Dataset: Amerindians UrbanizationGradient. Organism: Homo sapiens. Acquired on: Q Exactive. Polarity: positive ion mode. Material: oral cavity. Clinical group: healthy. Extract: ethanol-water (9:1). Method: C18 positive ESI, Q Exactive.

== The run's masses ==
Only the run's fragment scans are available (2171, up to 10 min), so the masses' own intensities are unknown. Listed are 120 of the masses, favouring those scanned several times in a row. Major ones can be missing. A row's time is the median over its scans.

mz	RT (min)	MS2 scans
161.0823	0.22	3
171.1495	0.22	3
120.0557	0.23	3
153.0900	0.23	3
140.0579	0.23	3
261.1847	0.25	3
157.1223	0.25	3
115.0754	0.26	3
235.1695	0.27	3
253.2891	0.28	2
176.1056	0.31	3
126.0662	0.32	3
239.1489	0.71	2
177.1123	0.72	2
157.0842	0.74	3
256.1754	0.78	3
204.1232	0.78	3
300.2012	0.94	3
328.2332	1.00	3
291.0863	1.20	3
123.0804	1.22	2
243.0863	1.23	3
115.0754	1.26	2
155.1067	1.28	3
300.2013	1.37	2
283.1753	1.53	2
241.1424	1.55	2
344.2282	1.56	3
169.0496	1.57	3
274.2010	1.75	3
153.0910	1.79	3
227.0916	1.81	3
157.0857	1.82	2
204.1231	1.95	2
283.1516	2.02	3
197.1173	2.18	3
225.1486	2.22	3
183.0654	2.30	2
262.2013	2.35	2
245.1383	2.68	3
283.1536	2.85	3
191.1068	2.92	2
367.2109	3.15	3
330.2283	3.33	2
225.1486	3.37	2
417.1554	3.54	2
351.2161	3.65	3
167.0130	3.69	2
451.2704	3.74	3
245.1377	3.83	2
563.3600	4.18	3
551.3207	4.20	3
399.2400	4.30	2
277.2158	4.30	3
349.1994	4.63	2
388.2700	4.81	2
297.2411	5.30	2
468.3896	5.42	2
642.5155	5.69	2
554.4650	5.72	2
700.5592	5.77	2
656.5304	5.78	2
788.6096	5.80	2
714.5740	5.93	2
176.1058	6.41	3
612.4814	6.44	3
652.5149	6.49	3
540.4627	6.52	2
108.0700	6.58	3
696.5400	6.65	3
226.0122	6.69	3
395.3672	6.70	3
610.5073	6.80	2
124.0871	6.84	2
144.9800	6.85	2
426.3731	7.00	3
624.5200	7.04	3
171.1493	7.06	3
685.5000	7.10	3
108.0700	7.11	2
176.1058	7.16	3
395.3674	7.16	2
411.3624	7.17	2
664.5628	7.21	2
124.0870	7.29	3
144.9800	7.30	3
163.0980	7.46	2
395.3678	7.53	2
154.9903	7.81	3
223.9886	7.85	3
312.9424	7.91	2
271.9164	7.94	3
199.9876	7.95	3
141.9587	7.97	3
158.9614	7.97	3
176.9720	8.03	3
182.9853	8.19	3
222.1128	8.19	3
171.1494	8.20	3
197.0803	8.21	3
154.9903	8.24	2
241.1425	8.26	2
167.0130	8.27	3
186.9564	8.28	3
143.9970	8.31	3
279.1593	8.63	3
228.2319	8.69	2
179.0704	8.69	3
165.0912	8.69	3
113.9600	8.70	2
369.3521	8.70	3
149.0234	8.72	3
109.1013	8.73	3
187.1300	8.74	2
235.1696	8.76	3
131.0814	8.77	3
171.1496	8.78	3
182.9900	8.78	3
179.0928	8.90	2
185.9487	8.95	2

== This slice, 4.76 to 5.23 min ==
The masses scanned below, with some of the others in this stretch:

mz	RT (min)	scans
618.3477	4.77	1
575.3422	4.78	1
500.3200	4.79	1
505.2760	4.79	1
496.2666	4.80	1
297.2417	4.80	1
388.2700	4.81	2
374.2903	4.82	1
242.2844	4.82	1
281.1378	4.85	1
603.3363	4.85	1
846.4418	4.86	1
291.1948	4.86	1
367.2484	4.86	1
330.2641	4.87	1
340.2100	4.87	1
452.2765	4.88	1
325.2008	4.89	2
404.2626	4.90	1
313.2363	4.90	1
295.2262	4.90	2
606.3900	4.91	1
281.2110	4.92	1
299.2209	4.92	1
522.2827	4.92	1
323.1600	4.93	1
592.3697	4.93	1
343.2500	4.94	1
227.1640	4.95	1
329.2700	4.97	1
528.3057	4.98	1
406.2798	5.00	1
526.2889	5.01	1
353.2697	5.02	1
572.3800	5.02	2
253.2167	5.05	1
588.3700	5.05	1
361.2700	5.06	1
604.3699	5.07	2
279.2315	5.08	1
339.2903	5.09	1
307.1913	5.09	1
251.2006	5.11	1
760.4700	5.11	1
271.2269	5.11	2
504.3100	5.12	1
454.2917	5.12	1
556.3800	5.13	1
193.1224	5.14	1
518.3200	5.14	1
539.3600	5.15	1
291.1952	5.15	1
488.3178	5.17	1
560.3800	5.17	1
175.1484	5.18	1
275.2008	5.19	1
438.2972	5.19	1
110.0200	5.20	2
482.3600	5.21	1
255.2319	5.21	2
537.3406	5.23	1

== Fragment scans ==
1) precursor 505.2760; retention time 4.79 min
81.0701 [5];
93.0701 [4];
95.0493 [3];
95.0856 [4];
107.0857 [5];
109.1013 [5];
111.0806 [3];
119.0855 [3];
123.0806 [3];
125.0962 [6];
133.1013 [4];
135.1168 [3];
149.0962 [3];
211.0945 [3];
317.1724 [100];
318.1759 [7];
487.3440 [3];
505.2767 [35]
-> C26H42NaO8+; most likely C26H42O8 as [M+Na]+. No structure assigned. Confidence 0.95.
Peak assignments:
81.0701 C6H9+
95.0856 C7H11+
107.0857 C8H11+
109.1013 C8H13+
317.1724 C17H26NaO4+
505.2767 C26H42NaO8+ precursor

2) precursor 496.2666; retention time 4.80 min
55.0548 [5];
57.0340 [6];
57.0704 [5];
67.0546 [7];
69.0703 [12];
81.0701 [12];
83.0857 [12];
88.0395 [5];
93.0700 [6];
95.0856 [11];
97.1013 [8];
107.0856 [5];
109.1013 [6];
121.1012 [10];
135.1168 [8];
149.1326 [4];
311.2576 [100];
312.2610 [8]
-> Composition C22H43NO9P+; not identified further. Confidence 1.00.
Peak assignments:
55.0548 C4H7+
57.0340 C3H5O+
57.0704 C4H9+
67.0546 C5H7+
69.0703 C5H9+
81.0701 C6H9+
83.0857 C6H11+
88.0395 C3H6NO2+
93.0700 C7H9+
95.0856 C7H11+
97.1013 C7H13+
107.0856 C8H11+
109.1013 C8H13+
135.1168 C10H15+
311.2576 C19H35O3+

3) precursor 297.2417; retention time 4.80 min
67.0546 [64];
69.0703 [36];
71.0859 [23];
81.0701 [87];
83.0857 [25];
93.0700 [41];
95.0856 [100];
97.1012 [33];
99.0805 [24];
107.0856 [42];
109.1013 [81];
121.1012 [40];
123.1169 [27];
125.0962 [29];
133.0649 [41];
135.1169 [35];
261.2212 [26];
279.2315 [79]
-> Composition C18H33O3+; not identified further. Confidence 1.00.
Peak assignments:
67.0546 C5H7+
69.0703 C5H9+
71.0859 C5H11+
81.0701 C6H9+
83.0857 C6H11+
93.0700 C7H9+
95.0856 C7H11+
97.1012 C7H13+
99.0805 C6H11O+
107.0856 C8H11+
109.1013 C8H13+
123.1169 C9H15+
133.0649 C9H9O+
135.1169 C10H15+
261.2212 C18H29O+ (2 H2O lost)
279.2315 C18H31O2+ (H2O lost)

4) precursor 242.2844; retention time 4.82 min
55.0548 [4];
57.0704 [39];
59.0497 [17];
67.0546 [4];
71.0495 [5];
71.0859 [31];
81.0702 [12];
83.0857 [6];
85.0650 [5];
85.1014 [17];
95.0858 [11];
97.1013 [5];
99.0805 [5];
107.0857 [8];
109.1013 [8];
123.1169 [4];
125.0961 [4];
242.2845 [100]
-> Composition C16H36N+; not identified further. Confidence 1.00.
Peak assignments:
55.0548 C4H7+
57.0704 C4H9+
71.0859 C5H11+
83.0857 C6H11+
85.1014 C6H13+
97.1013 C7H13+
242.2845 C16H36N+ precursor

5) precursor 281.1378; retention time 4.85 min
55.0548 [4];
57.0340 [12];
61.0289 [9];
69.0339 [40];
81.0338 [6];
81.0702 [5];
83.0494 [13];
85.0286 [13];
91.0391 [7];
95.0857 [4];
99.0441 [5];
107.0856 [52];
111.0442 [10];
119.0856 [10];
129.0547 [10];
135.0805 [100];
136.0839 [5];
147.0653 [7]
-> Composition C15H21O5+; not identified further. Confidence 1.00.
Candidates for C15H22O6 [M+H-H2O]+, with the chance of each:
Cc1ccc(C2OC(CO)C(O)C(C(O)CO)O2)cc1C (0.27)
Cc1ccc(C2OCC(O)C(C(O)C(O)CO)O2)cc1C (0.09)
Cc1ccc(C2OCC(O)C(C(O)C(O)CO)O2)c(C)c1 (0.07)
none of these (0.57)
Peak assignments:
57.0340 C3H5O+
61.0289 C2H5O2+
69.0339 C4H5O+
81.0338 C5H5O+
81.0702 C6H9+
83.0494 C5H7O+
85.0286 C4H5O2+
91.0391 C3H7O3+
95.0857 C7H11+
99.0441 C5H7O2+
107.0856 C8H11+
111.0442 C6H7O2+
119.0856 C9H11+
129.0547 C6H9O3+
135.0805 C9H11O+
147.0653 C6H11O4+

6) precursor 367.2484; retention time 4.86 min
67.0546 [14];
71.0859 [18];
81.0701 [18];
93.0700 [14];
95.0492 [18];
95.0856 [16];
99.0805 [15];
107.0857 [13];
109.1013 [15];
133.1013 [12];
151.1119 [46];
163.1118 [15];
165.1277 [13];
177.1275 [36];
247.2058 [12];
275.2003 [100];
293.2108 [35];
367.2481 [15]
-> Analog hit: FA 18:2;O3 | [M+H-H2O]+ | delta +56.0262 | +C3H4O. 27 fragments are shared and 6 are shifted. Ion formula C21H35O5+. Treat the relationship as a lead only.
Peak assignments:
67.0546 C5H7+
81.0701 C6H9+
93.0700 C7H9+
95.0492 C6H7O+
95.0856 C7H11+
107.0857 C8H11+
109.1013 C8H13+
151.1119 C10H15O+
163.1118 C11H15O+
165.1277 C11H17O+
177.1275 C12H17O+
275.2003 C18H27O2+ (C3H8O3 lost)
293.2108 C18H29O3+ (C3H6O2 lost)
367.2481 C21H35O5+ precursor

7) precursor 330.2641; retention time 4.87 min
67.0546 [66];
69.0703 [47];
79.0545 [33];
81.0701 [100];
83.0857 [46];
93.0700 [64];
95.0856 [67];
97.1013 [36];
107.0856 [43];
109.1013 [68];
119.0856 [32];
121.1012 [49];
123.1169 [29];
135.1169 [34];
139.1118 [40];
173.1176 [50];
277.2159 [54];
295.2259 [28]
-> Composition C18H36NO4+; not identified further. Confidence 1.00.
Peak assignments:
67.0546 C5H7+
69.0703 C5H9+
79.0545 C6H7+
81.0701 C6H9+
83.0857 C6H11+
93.0700 C7H9+
95.0856 C7H11+
97.1013 C7H13+
107.0856 C8H11+
109.1013 C8H13+
119.0856 C9H11+
123.1169 C9H15+
135.1169 C10H15+
139.1118 C9H15O+
173.1176 C9H17O3+
277.2159 C18H29O2+ (2 H2O + NH3 lost)
295.2259 C18H31O3+ (H2O + NH3 lost)

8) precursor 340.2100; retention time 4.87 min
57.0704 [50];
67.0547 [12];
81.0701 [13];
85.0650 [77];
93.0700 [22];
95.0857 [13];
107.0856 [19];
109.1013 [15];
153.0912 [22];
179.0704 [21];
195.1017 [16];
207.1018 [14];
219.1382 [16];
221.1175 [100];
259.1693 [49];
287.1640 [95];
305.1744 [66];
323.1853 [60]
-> C18H30NO5+; most likely C18H26O5 as [M+NH4]+. No structure assigned. Confidence 0.98.
Peak assignments:
57.0704 C4H9+
67.0547 C5H7+
81.0701 C6H9+
85.0650 C5H9O+
93.0700 C7H9+
95.0857 C7H11+
107.0856 C8H11+
109.1013 C8H13+
153.0912 C9H13O2+
179.0704 C10H11O3+
195.1017 C11H15O3+
207.1018 C12H15O3+
219.1382 C14H19O2+
221.1175 C13H17O3+
259.1693 C17H23O2+
287.1640 C18H23O3+ (2 H2O + NH3 lost)
305.1744 C18H25O4+ (H2O + NH3 lost)
323.1853 C18H27O5+ (NH3 lost)

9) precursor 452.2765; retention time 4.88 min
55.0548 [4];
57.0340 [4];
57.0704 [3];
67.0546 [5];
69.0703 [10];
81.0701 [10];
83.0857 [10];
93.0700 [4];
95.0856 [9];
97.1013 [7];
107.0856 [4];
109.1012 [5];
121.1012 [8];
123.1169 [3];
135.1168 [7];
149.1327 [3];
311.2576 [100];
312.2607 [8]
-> lysophosphatidylethanolamine; LPE 16:1; C21H42NO7P; [M+H]+. The chain is known only by its carbons and double bonds.
Peak assignments:
57.0340 C3H5O+
67.0546 C5H7+
69.0703 C5H9+
81.0701 C6H9+
83.0857 C6H11+
93.0700 C7H9+
95.0856 C7H11+
97.1013 C7H13+
107.0856 C8H11+
109.1012 C8H13+
135.1168 C10H15+
311.2576 C19H35O3+

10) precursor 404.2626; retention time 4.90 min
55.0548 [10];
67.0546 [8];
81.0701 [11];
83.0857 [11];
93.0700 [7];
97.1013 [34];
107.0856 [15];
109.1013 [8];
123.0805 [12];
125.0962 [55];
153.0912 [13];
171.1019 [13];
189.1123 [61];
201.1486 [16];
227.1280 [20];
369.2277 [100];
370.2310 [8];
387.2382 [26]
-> C20H38NO7+; most likely C20H34O7 as [M+NH4]+. No structure assigned. Confidence 0.96.
Peak assignments:
55.0548 C4H7+
67.0546 C5H7+
81.0701 C6H9+
83.0857 C6H11+
93.0700 C7H9+
97.1013 C7H13+
107.0856 C8H11+
109.1013 C8H13+
153.0912 C9H13O2+
171.1019 C9H15O3+
189.1123 C9H17O4+
201.1486 C11H21O3+
227.1280 C12H19O4+
369.2277 C20H33O6+ (H2O + NH3 lost)
387.2382 C20H35O7+ (NH3 lost)

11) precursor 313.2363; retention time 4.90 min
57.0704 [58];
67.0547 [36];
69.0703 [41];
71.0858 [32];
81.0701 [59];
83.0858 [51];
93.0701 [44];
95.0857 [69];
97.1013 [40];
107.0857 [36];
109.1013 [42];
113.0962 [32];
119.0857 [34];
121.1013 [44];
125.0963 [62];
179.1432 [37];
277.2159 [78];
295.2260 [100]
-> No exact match. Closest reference: FA 18:2;O3 ([M+H-H2O]+ 311.2217), shifted by +2.0157 (+H2). 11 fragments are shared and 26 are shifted. Ion formula C18H33O4+. Most simply two more hydrogens (a reduced form), position undetermined. The link is tentative.
Peak assignments:
57.0704 C4H9+
67.0547 C5H7+
69.0703 C5H9+
71.0858 C5H11+
81.0701 C6H9+
83.0858 C6H11+
93.0701 C7H9+
95.0857 C7H11+
97.1013 C7H13+
107.0857 C8H11+
109.1013 C8H13+
113.0962 C7H13O+
119.0857 C9H11+
179.1432 C12H19O+
277.2159 C18H29O2+ (2 H2O lost)
295.2260 C18H31O3+ (H2O lost)

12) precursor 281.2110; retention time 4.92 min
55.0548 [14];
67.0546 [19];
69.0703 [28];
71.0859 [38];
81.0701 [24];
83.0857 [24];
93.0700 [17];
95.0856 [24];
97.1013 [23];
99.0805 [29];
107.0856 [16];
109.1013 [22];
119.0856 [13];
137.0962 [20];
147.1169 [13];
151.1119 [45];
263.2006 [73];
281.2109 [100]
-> Level 3: related to FA 18:3;O, with -CH2 (-14.0157 Da). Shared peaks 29, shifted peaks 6. That gives C17H28O3 ([M+H]+). Reads as one CH2 fewer (demethylated form or lower homolog). Treat the relationship as a lead only.
Peak assignments:
55.0548 C4H7+
67.0546 C5H7+
69.0703 C5H9+
71.0859 C5H11+
81.0701 C6H9+
83.0857 C6H11+
93.0700 C7H9+
95.0856 C7H11+
97.1013 C7H13+
99.0805 C6H11O+
107.0856 C8H11+
109.1013 C8H13+
119.0856 C9H11+
137.0962 C9H13O+
147.1169 C11H15+
151.1119 C10H15O+
263.2006 C17H27O2+ (H2O lost)
281.2109 C17H29O3+ precursor

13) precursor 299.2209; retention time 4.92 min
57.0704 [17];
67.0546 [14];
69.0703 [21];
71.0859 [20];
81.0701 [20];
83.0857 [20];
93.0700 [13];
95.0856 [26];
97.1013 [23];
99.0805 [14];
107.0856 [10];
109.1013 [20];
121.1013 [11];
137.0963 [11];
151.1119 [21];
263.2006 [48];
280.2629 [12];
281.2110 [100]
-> C17H31O4+; most likely C17H30O4 as [M+H]+. No structure assigned. Confidence 0.86.
Peak assignments:
57.0704 C4H9+
67.0546 C5H7+
69.0703 C5H9+
71.0859 C5H11+
81.0701 C6H9+
83.0857 C6H11+
93.0700 C7H9+
95.0856 C7H11+
97.1013 C7H13+
99.0805 C6H11O+
107.0856 C8H11+
109.1013 C8H13+
137.0963 C9H13O+
151.1119 C10H15O+
263.2006 C17H27O2+ (2 H2O lost)
281.2110 C17H29O3+ (H2O lost)

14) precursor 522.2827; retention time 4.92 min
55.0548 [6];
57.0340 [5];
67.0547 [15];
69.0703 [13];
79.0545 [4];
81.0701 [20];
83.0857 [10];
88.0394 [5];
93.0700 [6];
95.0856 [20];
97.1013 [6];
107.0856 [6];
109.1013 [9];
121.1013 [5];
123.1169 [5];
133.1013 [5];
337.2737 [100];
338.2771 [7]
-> Composition C24H45NO9P+; not identified further. Confidence 0.99.
Peak assignments:
55.0548 C4H7+
57.0340 C3H5O+
67.0547 C5H7+
69.0703 C5H9+
81.0701 C6H9+
83.0857 C6H11+
88.0394 C3H6NO2+
93.0700 C7H9+
95.0856 C7H11+
97.1013 C7H13+
107.0856 C8H11+
109.1013 C8H13+
123.1169 C9H15+
337.2737 C21H37O3+

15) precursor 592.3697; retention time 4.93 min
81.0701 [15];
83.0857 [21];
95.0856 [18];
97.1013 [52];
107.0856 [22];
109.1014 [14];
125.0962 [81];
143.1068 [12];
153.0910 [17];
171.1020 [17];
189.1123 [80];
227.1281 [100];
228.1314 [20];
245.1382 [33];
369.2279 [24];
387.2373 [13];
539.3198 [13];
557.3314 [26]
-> C29H54NO11+; most likely C29H50O11 as [M+NH4]+. No structure assigned. Confidence 0.97.
Peak assignments:
81.0701 C6H9+
83.0857 C6H11+
95.0856 C7H11+
97.1013 C7H13+
107.0856 C8H11+
109.1014 C8H13+
143.1068 C8H15O2+
153.0910 C9H13O2+
171.1020 C9H15O3+
189.1123 C9H17O4+
227.1281 C12H19O4+
245.1382 C12H21O5+
369.2279 C20H33O6+
387.2373 C20H35O7+
539.3198 C29H47O9+ (2 H2O + NH3 lost)
557.3314 C29H49O10+ (H2O + NH3 lost)

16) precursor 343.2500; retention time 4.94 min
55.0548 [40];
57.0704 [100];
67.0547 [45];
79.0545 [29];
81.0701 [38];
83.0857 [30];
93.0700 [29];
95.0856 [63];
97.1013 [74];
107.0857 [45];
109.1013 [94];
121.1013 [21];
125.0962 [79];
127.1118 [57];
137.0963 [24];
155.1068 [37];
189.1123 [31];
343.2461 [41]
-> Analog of FA 18:2;O; mass difference +46.0055, +CH2O2. 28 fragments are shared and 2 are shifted. Ion C19H35O5+, neutral C19H34O5. The scaffold is a hypothesis.
Peak assignments:
55.0548 C4H7+
57.0704 C4H9+
67.0547 C5H7+
79.0545 C6H7+
81.0701 C6H9+
83.0857 C6H11+
93.0700 C7H9+
95.0856 C7H11+
97.1013 C7H13+
107.0857 C8H11+
109.1013 C8H13+
155.1068 C9H15O2+
189.1123 C9H17O4+
343.2461 C19H35O5+ precursor

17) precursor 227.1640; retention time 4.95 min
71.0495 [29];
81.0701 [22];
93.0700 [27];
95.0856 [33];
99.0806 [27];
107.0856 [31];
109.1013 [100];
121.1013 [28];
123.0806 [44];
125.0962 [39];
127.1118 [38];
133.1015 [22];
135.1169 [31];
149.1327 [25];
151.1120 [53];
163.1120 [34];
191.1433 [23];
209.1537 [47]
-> Level 3: related to the [M+H]+ ion of 7-methylidene-10-oxo-4-propan-2-ylundec-5-enoic acid, C=C(C=CC(CCC(=O)O)C(C)C)CCC(C)=O, with -C2H2 (-26.0157 Da). (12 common, 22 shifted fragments) Formula C13H22O3, [M+H]+. The link is tentative.
Peak assignments:
71.0495 C4H7O+
81.0701 C6H9+
93.0700 C7H9+
95.0856 C7H11+
107.0856 C8H11+
109.1013 C8H13+
127.1118 C8H15O+
135.1169 C10H15+ (C3H8O3 lost)
149.1327 C11H17+ (C2H6O3 lost)
151.1120 C10H15O+ (C3H8O2 lost)
163.1120 C11H15O+
191.1433 C13H19O+ (2 H2O lost)
209.1537 C13H21O2+ (H2O lost)

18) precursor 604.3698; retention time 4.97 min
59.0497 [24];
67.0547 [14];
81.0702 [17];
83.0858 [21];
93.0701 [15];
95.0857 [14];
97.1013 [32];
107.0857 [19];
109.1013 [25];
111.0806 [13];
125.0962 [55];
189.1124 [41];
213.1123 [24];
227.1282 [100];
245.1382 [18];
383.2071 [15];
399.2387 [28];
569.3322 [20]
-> C30H54NO11+; most likely C30H50O11 as [M+NH4]+. No structure assigned. Confidence 0.99.
Peak assignments:
59.0497 C3H7O+
67.0547 C5H7+
81.0702 C6H9+
83.0858 C6H11+
93.0701 C7H9+
95.0857 C7H11+
97.1013 C7H13+
107.0857 C8H11+
109.1013 C8H13+
111.0806 C7H11O+
189.1124 C9H17O4+
213.1123 C11H17O4+
227.1282 C12H19O4+
245.1382 C12H21O5+
383.2071 C20H31O7+
399.2387 C21H35O7+
569.3322 C30H49O10+ (H2O + NH3 lost)

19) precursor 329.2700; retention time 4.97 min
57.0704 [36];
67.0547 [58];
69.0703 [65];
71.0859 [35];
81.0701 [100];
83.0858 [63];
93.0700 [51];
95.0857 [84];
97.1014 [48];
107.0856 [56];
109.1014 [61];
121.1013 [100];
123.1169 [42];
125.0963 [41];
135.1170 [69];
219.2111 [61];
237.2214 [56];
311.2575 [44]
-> [M+H]+ of MG 16:1, C19H36O4. Confidence 0.96.
Peak assignments:
57.0704 C4H9+
67.0547 C5H7+
69.0703 C5H9+
71.0859 C5H11+
81.0701 C6H9+
83.0858 C6H11+
93.0700 C7H9+
95.0857 C7H11+
97.1014 C7H13+
107.0856 C8H11+
109.1014 C8H13+
123.1169 C9H15+
135.1170 C10H15+
219.2111 C16H27+
237.2214 C16H29O+ (C3H8O3 lost)
311.2575 C19H35O3+ (H2O lost)

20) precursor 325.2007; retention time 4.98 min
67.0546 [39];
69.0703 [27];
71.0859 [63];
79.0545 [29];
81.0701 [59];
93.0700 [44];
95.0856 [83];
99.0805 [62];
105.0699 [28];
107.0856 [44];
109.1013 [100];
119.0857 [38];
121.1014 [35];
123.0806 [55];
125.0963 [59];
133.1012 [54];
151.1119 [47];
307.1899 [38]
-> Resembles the [M+H-H2O]+ spectrum of FA 18:3;O2 (m/z 293.2111); the precursor differs by +O2. (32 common, 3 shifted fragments) Ion formula C18H29O5+. Treat the relationship as a lead only.
Peak assignments:
67.0546 C5H7+
69.0703 C5H9+
79.0545 C6H7+
81.0701 C6H9+
93.0700 C7H9+
95.0856 C7H11+
105.0699 C8H9+
107.0856 C8H11+
109.1013 C8H13+
119.0857 C9H11+
151.1119 C10H15O+
307.1899 C18H27O4+ (H2O lost)

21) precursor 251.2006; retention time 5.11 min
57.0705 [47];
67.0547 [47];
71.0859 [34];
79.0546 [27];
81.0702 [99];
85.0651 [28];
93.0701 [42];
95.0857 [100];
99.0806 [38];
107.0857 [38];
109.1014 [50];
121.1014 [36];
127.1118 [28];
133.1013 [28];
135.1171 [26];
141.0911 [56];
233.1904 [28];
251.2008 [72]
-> Composition C16H27O2+; not identified further. Confidence 1.00.
Peak assignments:
57.0705 C4H9+
67.0547 C5H7+
71.0859 C5H11+
79.0546 C6H7+
81.0702 C6H9+
85.0651 C5H9O+
93.0701 C7H9+
95.0857 C7H11+
99.0806 C6H11O+
107.0857 C8H11+
109.1014 C8H13+
127.1118 C8H15O+
135.1171 C10H15+
141.0911 C8H13O2+
233.1904 C16H25O+ (H2O lost)
251.2008 C16H27O2+ precursor

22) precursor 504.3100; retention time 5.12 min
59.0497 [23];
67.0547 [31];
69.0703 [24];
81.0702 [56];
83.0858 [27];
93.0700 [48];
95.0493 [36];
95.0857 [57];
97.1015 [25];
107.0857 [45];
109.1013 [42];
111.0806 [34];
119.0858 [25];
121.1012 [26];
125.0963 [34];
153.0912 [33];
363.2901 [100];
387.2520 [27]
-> [M+H]+ of LPE 20:3, C25H46NO7P (rule-based lipid annotation).
Peak assignments:
59.0497 C3H7O+
67.0547 C5H7+
69.0703 C5H9+
81.0702 C6H9+
83.0858 C6H11+
93.0700 C7H9+
95.0493 C6H7O+
95.0857 C7H11+
97.1015 C7H13+
107.0857 C8H11+
109.1013 C8H13+
111.0806 C7H11O+
119.0858 C9H11+
153.0912 C9H13O2+
363.2901 C23H39O3+

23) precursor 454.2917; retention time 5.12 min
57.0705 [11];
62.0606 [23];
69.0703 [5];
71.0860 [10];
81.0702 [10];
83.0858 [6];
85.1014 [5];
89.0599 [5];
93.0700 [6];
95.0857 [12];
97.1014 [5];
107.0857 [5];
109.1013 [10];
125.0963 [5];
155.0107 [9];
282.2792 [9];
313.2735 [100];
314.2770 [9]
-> Lipid: LPE 16:0 (C21H44NO7P, [M+H]+). The spectrum gives chain length, not branching or attachment site.
Peak assignments:
57.0705 C4H9+
62.0606 C2H8NO+
69.0703 C5H9+
71.0860 C5H11+
81.0702 C6H9+
83.0858 C6H11+
85.1014 C6H13+
89.0599 C4H9O2+
93.0700 C7H9+
95.0857 C7H11+
97.1014 C7H13+
107.0857 C8H11+
109.1013 C8H13+
155.0107 C3H8O5P+
282.2792 C18H36NO+
313.2735 C19H37O3+

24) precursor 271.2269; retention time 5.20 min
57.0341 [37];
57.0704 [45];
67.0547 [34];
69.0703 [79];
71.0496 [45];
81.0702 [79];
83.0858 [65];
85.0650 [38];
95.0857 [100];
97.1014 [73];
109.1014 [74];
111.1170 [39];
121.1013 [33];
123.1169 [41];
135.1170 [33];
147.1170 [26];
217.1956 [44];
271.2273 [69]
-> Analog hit: FA 18:2;O | [M+H]+ | delta -26.0157 | -C2H2. 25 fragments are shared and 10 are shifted. Ion C16H31O3+, neutral C16H30O3. Probably C2H2 fewer; the site is not known. Treat the relationship as a lead only.
Peak assignments:
57.0341 C3H5O+
57.0704 C4H9+
67.0547 C5H7+
69.0703 C5H9+
71.0496 C4H7O+
81.0702 C6H9+
83.0858 C6H11+
85.0650 C5H9O+
95.0857 C7H11+
97.1014 C7H13+
109.1014 C8H13+
111.1170 C8H15+
123.1169 C9H15+
135.1170 C10H15+
147.1170 C11H15+
217.1956 C16H25+ (3 H2O lost)
271.2273 C16H31O3+ precursor

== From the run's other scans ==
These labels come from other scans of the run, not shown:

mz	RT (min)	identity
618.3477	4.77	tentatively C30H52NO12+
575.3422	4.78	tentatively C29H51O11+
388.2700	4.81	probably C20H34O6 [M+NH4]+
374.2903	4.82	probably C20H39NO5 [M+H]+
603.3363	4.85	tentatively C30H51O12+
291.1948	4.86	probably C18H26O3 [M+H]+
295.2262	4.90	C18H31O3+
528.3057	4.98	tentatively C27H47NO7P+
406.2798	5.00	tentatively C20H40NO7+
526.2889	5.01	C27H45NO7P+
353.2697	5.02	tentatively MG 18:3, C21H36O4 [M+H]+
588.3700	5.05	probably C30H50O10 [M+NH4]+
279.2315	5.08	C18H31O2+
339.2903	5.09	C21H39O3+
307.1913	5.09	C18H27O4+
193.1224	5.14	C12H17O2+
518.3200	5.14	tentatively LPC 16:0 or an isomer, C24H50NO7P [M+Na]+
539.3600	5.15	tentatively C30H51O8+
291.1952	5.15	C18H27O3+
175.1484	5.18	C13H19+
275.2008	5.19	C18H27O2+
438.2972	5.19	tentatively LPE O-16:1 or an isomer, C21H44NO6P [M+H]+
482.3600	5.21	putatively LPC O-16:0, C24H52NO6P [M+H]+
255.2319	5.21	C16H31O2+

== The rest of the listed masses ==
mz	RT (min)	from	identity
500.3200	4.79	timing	probably [M+NH4]+ of the molecule that gives 505.2760 (C26H42O8)
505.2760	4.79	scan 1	probably C26H42O8 [M+Na]+
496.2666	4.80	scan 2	C22H43NO9P+
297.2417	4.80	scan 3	C18H33O3+
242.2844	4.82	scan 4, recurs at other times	C16H36N+ (perhaps background, or a peak's tail)
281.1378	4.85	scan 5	C15H21O5+
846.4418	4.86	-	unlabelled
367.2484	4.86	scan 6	C21H35O5+
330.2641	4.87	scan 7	C18H36NO4+
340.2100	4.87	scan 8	probably C18H26O5 [M+NH4]+
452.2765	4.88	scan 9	LPE 16:1, C21H42NO7P [M+H]+
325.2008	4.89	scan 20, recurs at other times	C18H29O5+ (perhaps background, or a peak's tail)
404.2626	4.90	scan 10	probably C20H34O7 [M+NH4]+
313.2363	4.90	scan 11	C18H33O4+
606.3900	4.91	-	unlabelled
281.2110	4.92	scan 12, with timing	probably [M+H-H2O]+ of the molecule that gives 299.2209 (C17H30O4)
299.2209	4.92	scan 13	probably C17H30O4 [M+H]+
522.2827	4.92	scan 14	C24H45NO9P+
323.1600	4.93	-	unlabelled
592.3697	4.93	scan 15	probably C29H50O11 [M+NH4]+
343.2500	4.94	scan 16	C19H35O5+
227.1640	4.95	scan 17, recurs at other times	probably C13H22O3 [M+H]+ (perhaps background, or a peak's tail)
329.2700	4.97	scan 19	MG 16:1, C19H36O4 [M+H]+
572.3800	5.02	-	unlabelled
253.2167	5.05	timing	probably [M+H-H2O]+ of the molecule that gives 271.2269 (C16H30O3)
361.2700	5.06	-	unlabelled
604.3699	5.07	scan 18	probably C30H50O11 [M+NH4]+
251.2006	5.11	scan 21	C16H27O2+
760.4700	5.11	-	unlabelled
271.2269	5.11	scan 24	probably C16H30O3 [M+H]+
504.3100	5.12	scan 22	LPE 20:3, C25H46NO7P [M+H]+
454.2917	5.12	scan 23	LPE 16:0, C21H44NO7P [M+H]+
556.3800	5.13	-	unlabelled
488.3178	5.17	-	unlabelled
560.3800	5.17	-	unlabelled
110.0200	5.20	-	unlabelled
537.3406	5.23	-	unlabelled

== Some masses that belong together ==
- At 4.79 min, 2 masses probably come from one molecule, C26H42O8: 505.2760 [M+Na]+ and 500.3200 [M+NH4]+.
- At 4.92 min, 2 masses probably come from one molecule, C17H30O4: 299.2209 [M+H]+ and 281.2110 [M+H-H2O]+.
- At 5.11 min, 2 masses probably come from one molecule, C16H30O3: 271.2269 [M+H]+ and 253.2167 [M+H-H2O]+.